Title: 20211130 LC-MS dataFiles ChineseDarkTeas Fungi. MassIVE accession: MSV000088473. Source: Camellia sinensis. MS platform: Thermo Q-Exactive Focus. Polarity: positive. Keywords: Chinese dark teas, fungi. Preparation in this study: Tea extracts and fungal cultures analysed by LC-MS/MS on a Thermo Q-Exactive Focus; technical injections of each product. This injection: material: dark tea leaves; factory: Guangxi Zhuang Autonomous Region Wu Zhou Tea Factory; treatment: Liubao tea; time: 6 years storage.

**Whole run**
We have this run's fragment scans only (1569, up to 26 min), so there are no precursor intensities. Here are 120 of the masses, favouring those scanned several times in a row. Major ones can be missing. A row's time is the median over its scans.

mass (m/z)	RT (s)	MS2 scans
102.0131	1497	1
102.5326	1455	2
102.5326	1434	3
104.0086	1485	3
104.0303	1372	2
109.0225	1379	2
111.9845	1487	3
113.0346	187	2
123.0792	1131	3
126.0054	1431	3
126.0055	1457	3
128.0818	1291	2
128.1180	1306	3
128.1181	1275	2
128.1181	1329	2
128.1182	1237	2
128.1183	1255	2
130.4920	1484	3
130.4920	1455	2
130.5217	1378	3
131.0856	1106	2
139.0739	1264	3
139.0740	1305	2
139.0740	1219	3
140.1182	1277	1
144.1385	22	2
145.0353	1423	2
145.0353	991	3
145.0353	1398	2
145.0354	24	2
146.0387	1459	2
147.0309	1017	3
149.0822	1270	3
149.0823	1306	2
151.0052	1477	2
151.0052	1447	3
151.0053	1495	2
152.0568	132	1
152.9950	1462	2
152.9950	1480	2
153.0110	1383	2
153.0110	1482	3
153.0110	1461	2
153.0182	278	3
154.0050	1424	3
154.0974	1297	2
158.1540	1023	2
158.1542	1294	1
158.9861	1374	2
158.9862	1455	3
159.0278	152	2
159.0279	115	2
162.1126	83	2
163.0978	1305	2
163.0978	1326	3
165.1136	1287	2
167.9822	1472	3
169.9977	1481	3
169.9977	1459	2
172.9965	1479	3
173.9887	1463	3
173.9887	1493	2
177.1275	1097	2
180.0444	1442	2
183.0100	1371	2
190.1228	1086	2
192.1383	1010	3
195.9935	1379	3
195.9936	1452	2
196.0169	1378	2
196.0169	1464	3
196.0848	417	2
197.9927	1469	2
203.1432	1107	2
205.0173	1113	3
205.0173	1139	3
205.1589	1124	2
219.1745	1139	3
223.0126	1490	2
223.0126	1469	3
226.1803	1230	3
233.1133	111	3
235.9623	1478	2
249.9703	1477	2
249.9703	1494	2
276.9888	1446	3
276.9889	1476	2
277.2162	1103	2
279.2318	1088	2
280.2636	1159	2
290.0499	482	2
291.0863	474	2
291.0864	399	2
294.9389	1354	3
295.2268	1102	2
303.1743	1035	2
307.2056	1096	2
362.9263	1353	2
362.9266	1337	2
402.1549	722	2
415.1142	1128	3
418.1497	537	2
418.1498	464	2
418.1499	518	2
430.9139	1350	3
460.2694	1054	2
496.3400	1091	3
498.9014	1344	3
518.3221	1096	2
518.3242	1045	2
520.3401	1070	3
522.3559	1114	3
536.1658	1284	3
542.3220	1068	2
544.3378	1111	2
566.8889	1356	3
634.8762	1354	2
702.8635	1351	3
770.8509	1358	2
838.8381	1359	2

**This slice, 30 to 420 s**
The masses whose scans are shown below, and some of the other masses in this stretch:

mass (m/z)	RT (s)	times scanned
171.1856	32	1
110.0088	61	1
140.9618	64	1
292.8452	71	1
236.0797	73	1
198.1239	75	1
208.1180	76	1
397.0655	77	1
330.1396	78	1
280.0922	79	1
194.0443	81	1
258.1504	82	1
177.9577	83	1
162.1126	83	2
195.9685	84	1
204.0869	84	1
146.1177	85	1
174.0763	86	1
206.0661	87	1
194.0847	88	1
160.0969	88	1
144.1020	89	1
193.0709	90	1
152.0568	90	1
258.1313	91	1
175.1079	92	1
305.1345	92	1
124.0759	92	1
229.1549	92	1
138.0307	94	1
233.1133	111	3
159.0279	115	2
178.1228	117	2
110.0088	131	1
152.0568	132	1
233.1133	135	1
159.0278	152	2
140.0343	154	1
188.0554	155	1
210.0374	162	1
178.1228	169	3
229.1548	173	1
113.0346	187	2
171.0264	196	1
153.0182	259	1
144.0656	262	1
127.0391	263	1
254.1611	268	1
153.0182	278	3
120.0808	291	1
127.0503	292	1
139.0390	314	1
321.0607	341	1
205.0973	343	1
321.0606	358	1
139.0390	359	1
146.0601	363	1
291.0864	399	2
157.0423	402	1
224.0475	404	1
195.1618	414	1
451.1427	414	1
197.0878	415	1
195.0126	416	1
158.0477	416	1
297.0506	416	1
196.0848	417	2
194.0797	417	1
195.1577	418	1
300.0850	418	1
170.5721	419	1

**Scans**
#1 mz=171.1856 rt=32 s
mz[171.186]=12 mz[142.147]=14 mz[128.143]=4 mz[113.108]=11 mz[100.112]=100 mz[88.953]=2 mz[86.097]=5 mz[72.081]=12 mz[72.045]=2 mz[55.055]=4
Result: Composition C10H23N2+; not identified further. Confidence 1.00.

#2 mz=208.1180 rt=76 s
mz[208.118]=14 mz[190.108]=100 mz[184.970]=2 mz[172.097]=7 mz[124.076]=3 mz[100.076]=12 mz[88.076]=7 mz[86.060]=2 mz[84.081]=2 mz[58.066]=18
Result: Assigned ions: 190.108 C8H16NO4+, 172.097 C8H14NO3+, 100.076 C5H10NO+, 58.066 C3H8N+. Ion C8H18NO5+, likely [M+H]+ of C8H17NO5; structure open. Confidence 1.00.

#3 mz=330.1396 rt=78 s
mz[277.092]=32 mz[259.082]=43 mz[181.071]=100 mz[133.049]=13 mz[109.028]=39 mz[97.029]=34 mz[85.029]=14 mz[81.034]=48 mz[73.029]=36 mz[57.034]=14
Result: Assigned product ions: 259.082 C11H15O7+, 181.071 C6H13O6+, 109.028 C6H5O2+, 97.029 C5H5O2+, 81.034 C5H5O+, 73.029 C3H5O2+. Ion C11H24NO10+, likely [M+NH4]+ of C11H20O10; structure open. Confidence 0.99. Class: Organooxygen compounds.

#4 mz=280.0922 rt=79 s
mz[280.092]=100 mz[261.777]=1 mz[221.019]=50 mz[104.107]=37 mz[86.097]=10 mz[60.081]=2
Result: Fragments: 221.019 C5H11NaO6P+, 104.107 C5H14NO+, 86.097 C5H12N+. [M+Na]+ of C8H20NO6P: Glycero-3-phosphocholine, C[N+](C)(C)CCOP(=O)([O-])OCC(O)CO. Confidence 0.98. Class: Glycerophospholipids.
Possible structures for C8H20NO6P [M+Na]+ (probability): Glycero-3-phosphocholine, C[N+](C)(C)CCOP(=O)([O-])OCC(O)CO 0.98; not listed 0.02

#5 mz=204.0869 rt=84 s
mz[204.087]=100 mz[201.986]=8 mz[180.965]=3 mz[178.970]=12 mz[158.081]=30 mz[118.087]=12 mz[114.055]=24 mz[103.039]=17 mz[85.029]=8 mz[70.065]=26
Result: Composition C8H14NO5+; not identified further. Confidence 1.00. Class: Carboxylic acids and derivatives.

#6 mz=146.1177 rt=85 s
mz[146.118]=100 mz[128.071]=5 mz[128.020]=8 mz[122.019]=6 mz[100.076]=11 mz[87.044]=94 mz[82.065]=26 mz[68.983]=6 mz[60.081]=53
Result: Composition C7H16NO2+; not identified further. Confidence 1.00.
Possible structures for C7H16NO2 [M]+ (probability): Acetylcholine, CC(=O)OCC[N+](C)(C)C 0.40; Deoxycarnitine, C[N+](C)(C)CCCC(=O)O 0.13; not listed 0.47

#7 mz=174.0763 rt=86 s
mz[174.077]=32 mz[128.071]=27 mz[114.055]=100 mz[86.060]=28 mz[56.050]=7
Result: Ion C7H12NO4+, likely [M+H]+ of C7H11NO4; structure open. Confidence 0.95.
Possible structures for C7H11NO4 [M+H]+ (probability): O=C(O)CCN1CCC1C(=O)O (in silico) 0.17; 5-carboxymethylproline, O=C(O)CC1CCC(C(=O)O)N1 0.04; not listed 0.79

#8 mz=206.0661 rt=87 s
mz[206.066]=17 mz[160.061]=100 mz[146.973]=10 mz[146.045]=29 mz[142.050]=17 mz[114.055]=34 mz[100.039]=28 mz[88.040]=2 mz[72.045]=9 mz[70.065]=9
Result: Peaks explained: 160.061 C6H10NO4+, 146.045 C5H8NO4+, 114.055 C5H8NO2+, 100.039 C4H6NO2+. Ion C7H12NO6+, likely [M+H]+ of C7H11NO6; structure open. Confidence 1.00. Class: Carboxylic acids and derivatives.

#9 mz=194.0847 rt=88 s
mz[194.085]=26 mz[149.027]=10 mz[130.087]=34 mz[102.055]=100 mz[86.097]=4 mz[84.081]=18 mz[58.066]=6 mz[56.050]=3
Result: Assigned ions: 149.027 C5H9O3S+, 130.087 C6H12NO2+, 102.055 C4H8NO2+, 84.081 C5H10N+. Ion C7H16NO3S+, likely [M+H]+ of C7H15NO3S; structure open. Confidence 0.98.
Possible structures for C7H15NO3S [M+H]+ (probability): CCNC(CCS(C)=O)C(=O)O (in silico) 0.19; not listed 0.81

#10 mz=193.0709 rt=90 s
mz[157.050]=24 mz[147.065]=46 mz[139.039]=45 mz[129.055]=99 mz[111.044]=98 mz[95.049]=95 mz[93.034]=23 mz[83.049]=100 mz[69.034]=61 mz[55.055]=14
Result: Fragments: 129.055 C6H9O3+, 111.044 C6H7O2+, 83.049 C5H7O+. Quinic acid, C7H12O6, [M+H]+, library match (level 2). SMILES O=C(O)C1(O)CC(O)C(O)C(O)C1

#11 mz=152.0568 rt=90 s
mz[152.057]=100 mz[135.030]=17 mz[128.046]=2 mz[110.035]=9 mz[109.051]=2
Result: Composition C5H6N5O+; not identified further. Confidence 1.00.

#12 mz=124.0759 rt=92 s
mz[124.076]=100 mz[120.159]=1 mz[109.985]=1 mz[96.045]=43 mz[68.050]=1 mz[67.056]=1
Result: Ion C7H10NO+, likely [M+H]+ of C7H9NO; structure open. Confidence 0.91.
Possible structures for C7H9NO [M+H]+ (probability): 2-ethoxypyridine, CCOc1ccccn1 0.23; 3-ethoxypyridine, CCOc1cccnc1 0.16; 4-ethoxypyridine, CCOc1ccncc1 0.04; not listed 0.57

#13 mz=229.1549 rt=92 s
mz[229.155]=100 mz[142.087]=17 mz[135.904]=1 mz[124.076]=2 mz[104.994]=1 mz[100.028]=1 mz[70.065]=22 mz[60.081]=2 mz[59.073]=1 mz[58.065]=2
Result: Assigned product ions: 142.087 C7H12NO2+, 70.065 C4H8N+, 58.065 C3H8N+. Composition C11H21N2O3+; not identified further. Confidence 0.99.

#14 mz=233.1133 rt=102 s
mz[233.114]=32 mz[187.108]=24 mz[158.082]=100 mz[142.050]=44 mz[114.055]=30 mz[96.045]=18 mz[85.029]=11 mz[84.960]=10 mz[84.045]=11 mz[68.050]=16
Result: Ion C9H17N2O5+, likely [M+H]+ of C9H16N2O5; structure open. Confidence 1.00.

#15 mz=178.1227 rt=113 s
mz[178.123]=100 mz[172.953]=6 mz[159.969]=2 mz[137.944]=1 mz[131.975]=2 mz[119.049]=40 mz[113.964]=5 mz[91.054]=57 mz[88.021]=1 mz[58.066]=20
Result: Composition C11H16NO+; not identified further. Confidence 1.00.
Possible structures for C11H16NO [M]+ (probability): (3-formylphenyl)methyl-trimethylazanium, C[N+](C)(C)Cc1cccc(C=O)c1 0.34; (2-formylphenyl)methyl-trimethylazanium, C[N+](C)(C)Cc1ccccc1C=O 0.27; trimethyl(phenacyl)azanium, C[N+](C)(C)CC(=O)c1ccccc1 0.16; (4-formylphenyl)methyl-trimethylazanium, C[N+](C)(C)Cc1ccc(C=O)cc1 0.04; not listed 0.19

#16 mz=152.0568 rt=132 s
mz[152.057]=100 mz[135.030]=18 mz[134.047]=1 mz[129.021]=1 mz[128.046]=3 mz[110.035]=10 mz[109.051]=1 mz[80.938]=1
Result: [M+H]+, C5H5N5O, [nH]1c(N)nc(=O)c2[nH]cnc12, guanine [level 2] Isomers are not excluded.

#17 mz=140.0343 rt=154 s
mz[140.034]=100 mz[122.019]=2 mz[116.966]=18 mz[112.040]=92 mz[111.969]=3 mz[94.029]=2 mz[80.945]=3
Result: Ion C6H6NO3+, likely [M+H]+ of C6H5NO3; structure open. Confidence 0.99.
Possible structures for C6H5NO3 [M+H]+ (probability): 6-oxo-1H-pyridine-2-carboxylic acid, O=C(O)c1cccc(=O)[nH]1 0.06; 5-Hydroxypicolinic acid, O=C(O)c1ccc(O)cn1 0.04; not listed 0.90

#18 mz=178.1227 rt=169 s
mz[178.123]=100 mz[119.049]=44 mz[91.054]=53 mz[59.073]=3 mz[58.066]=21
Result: Fragments: 119.049 C8H7O+, 91.054 C7H7+, 58.066 C3H8N+. Composition C11H16NO+; not identified further. Confidence 1.00.
Possible structures for C11H16NO [M]+ (probability): (3-formylphenyl)methyl-trimethylazanium, C[N+](C)(C)Cc1cccc(C=O)c1 0.34; (2-formylphenyl)methyl-trimethylazanium, C[N+](C)(C)Cc1ccccc1C=O 0.27; trimethyl(phenacyl)azanium, C[N+](C)(C)CC(=O)c1ccccc1 0.16; (4-formylphenyl)methyl-trimethylazanium, C[N+](C)(C)Cc1ccc(C=O)cc1 0.04; not listed 0.19

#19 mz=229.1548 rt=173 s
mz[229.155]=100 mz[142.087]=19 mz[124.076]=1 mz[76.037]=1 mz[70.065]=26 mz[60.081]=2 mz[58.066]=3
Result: Fragment formulas: 142.087 C7H12NO2+, 70.065 C4H8N+. Composition C11H21N2O3+; not identified further. Confidence 0.99. Class: Carboxylic acids and derivatives.

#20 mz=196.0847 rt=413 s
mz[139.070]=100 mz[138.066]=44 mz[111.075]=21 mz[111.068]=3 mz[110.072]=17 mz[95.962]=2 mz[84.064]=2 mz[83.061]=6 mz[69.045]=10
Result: Low-mass fragments fit 138.066 C6H8N3O+, 110.072 C5H8N3+, 83.061 C4H7N2+, 69.045 C3H5N2+.

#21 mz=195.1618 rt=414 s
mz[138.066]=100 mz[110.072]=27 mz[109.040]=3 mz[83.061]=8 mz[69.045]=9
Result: Low-mass fragments fit 110.072 C5H8N3+, 83.061 C4H7N2+, 69.045 C3H5N2+.

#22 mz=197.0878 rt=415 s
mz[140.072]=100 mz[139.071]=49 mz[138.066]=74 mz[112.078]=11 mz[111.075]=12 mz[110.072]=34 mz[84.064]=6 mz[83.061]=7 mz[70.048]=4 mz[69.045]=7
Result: Low-mass fragments fit 110.072 C5H8N3+, 83.061 C4H7N2+, 69.045 C3H5N2+.

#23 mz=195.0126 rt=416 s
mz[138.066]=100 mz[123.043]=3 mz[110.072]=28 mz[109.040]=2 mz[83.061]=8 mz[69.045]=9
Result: Unassigned.

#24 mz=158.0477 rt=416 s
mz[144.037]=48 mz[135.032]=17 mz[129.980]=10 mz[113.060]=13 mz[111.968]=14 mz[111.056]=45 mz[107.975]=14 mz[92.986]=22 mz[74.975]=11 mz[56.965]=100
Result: Unassigned.

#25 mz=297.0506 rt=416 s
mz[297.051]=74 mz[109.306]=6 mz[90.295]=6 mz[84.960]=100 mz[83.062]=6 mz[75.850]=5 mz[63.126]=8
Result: Likely inorganic or metal-containing ion. This scan alone may not settle the call. Confidence 0.78.

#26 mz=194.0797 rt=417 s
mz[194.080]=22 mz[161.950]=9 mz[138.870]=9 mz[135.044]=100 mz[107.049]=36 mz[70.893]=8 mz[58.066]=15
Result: Low-mass fragments fit 107.049 C7H7O+, 58.066 C3H8N+.

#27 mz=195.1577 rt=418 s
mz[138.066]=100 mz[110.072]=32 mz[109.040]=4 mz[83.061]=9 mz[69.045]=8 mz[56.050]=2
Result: Unknown.

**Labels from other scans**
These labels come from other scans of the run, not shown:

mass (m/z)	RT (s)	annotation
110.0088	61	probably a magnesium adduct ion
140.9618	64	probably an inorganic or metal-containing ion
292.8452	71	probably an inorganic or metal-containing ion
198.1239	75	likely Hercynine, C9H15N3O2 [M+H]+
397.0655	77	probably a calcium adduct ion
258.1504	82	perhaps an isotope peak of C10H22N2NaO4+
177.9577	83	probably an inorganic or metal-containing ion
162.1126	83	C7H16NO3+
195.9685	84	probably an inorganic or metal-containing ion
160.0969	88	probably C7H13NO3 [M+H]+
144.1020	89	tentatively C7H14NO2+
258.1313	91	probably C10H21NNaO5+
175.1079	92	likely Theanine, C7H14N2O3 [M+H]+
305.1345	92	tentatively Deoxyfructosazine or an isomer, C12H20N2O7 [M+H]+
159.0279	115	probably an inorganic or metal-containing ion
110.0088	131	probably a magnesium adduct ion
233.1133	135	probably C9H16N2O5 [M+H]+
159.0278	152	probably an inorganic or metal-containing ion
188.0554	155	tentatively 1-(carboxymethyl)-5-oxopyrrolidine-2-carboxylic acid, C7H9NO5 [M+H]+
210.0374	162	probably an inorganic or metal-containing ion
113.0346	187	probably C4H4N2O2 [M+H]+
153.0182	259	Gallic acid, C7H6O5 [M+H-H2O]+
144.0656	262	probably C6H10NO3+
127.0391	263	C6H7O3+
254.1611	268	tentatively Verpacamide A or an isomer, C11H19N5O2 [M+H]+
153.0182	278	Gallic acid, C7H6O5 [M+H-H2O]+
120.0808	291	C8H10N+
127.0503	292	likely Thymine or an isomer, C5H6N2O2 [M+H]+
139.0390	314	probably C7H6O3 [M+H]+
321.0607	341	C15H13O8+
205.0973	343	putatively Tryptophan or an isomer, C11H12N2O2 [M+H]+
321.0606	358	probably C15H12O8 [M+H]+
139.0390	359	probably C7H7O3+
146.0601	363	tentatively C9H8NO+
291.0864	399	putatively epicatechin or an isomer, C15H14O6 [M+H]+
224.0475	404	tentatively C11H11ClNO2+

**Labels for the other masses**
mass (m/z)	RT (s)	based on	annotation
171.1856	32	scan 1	C10H23N2+
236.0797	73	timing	probably [M+K]+ of the molecule that gives 198.1239 (likely Hercynine)
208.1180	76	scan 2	probably C8H17NO5 [M+H]+
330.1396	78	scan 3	probably C11H20O10 [M+NH4]+
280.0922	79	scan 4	Glycero-3-phosphocholine, C8H20NO6P [M+Na]+
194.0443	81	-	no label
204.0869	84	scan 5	C8H14NO5+
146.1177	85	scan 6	C7H16NO2+
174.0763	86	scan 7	probably C7H11NO4 [M+H]+
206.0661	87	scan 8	probably C7H11NO6 [M+H]+
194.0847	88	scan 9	probably C7H15NO3S [M+H]+
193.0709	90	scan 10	putatively Quinic acid, C7H12O6 [M+H]+
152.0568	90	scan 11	C5H6N5O+
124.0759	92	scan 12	probably C7H9NO [M+H]+
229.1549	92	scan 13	C11H21N2O3+
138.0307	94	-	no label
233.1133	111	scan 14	probably C9H16N2O5 [M+H]+
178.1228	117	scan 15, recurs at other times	C11H16NO+ (perhaps background, or a peak's tail)
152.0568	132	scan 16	putatively guanine, C5H5N5O [M+H]+
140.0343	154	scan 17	probably C6H5NO3 [M+H]+
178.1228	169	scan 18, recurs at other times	C11H16NO+ (perhaps background, or a peak's tail)
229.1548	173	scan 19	C11H21N2O3+
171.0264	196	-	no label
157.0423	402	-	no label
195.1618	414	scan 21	no label
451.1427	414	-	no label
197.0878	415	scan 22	no label
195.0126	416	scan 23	no label
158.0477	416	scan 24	no label
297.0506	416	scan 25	probably an inorganic or metal-containing ion
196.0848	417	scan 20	no label
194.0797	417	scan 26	no label
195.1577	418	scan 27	no label
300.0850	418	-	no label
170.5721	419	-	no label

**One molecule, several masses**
- At 75 s, 2 masses probably come from one molecule, likely Hercynine (C9H15N3O2): 198.1239 [M+H]+ and 236.0797 [M+K]+.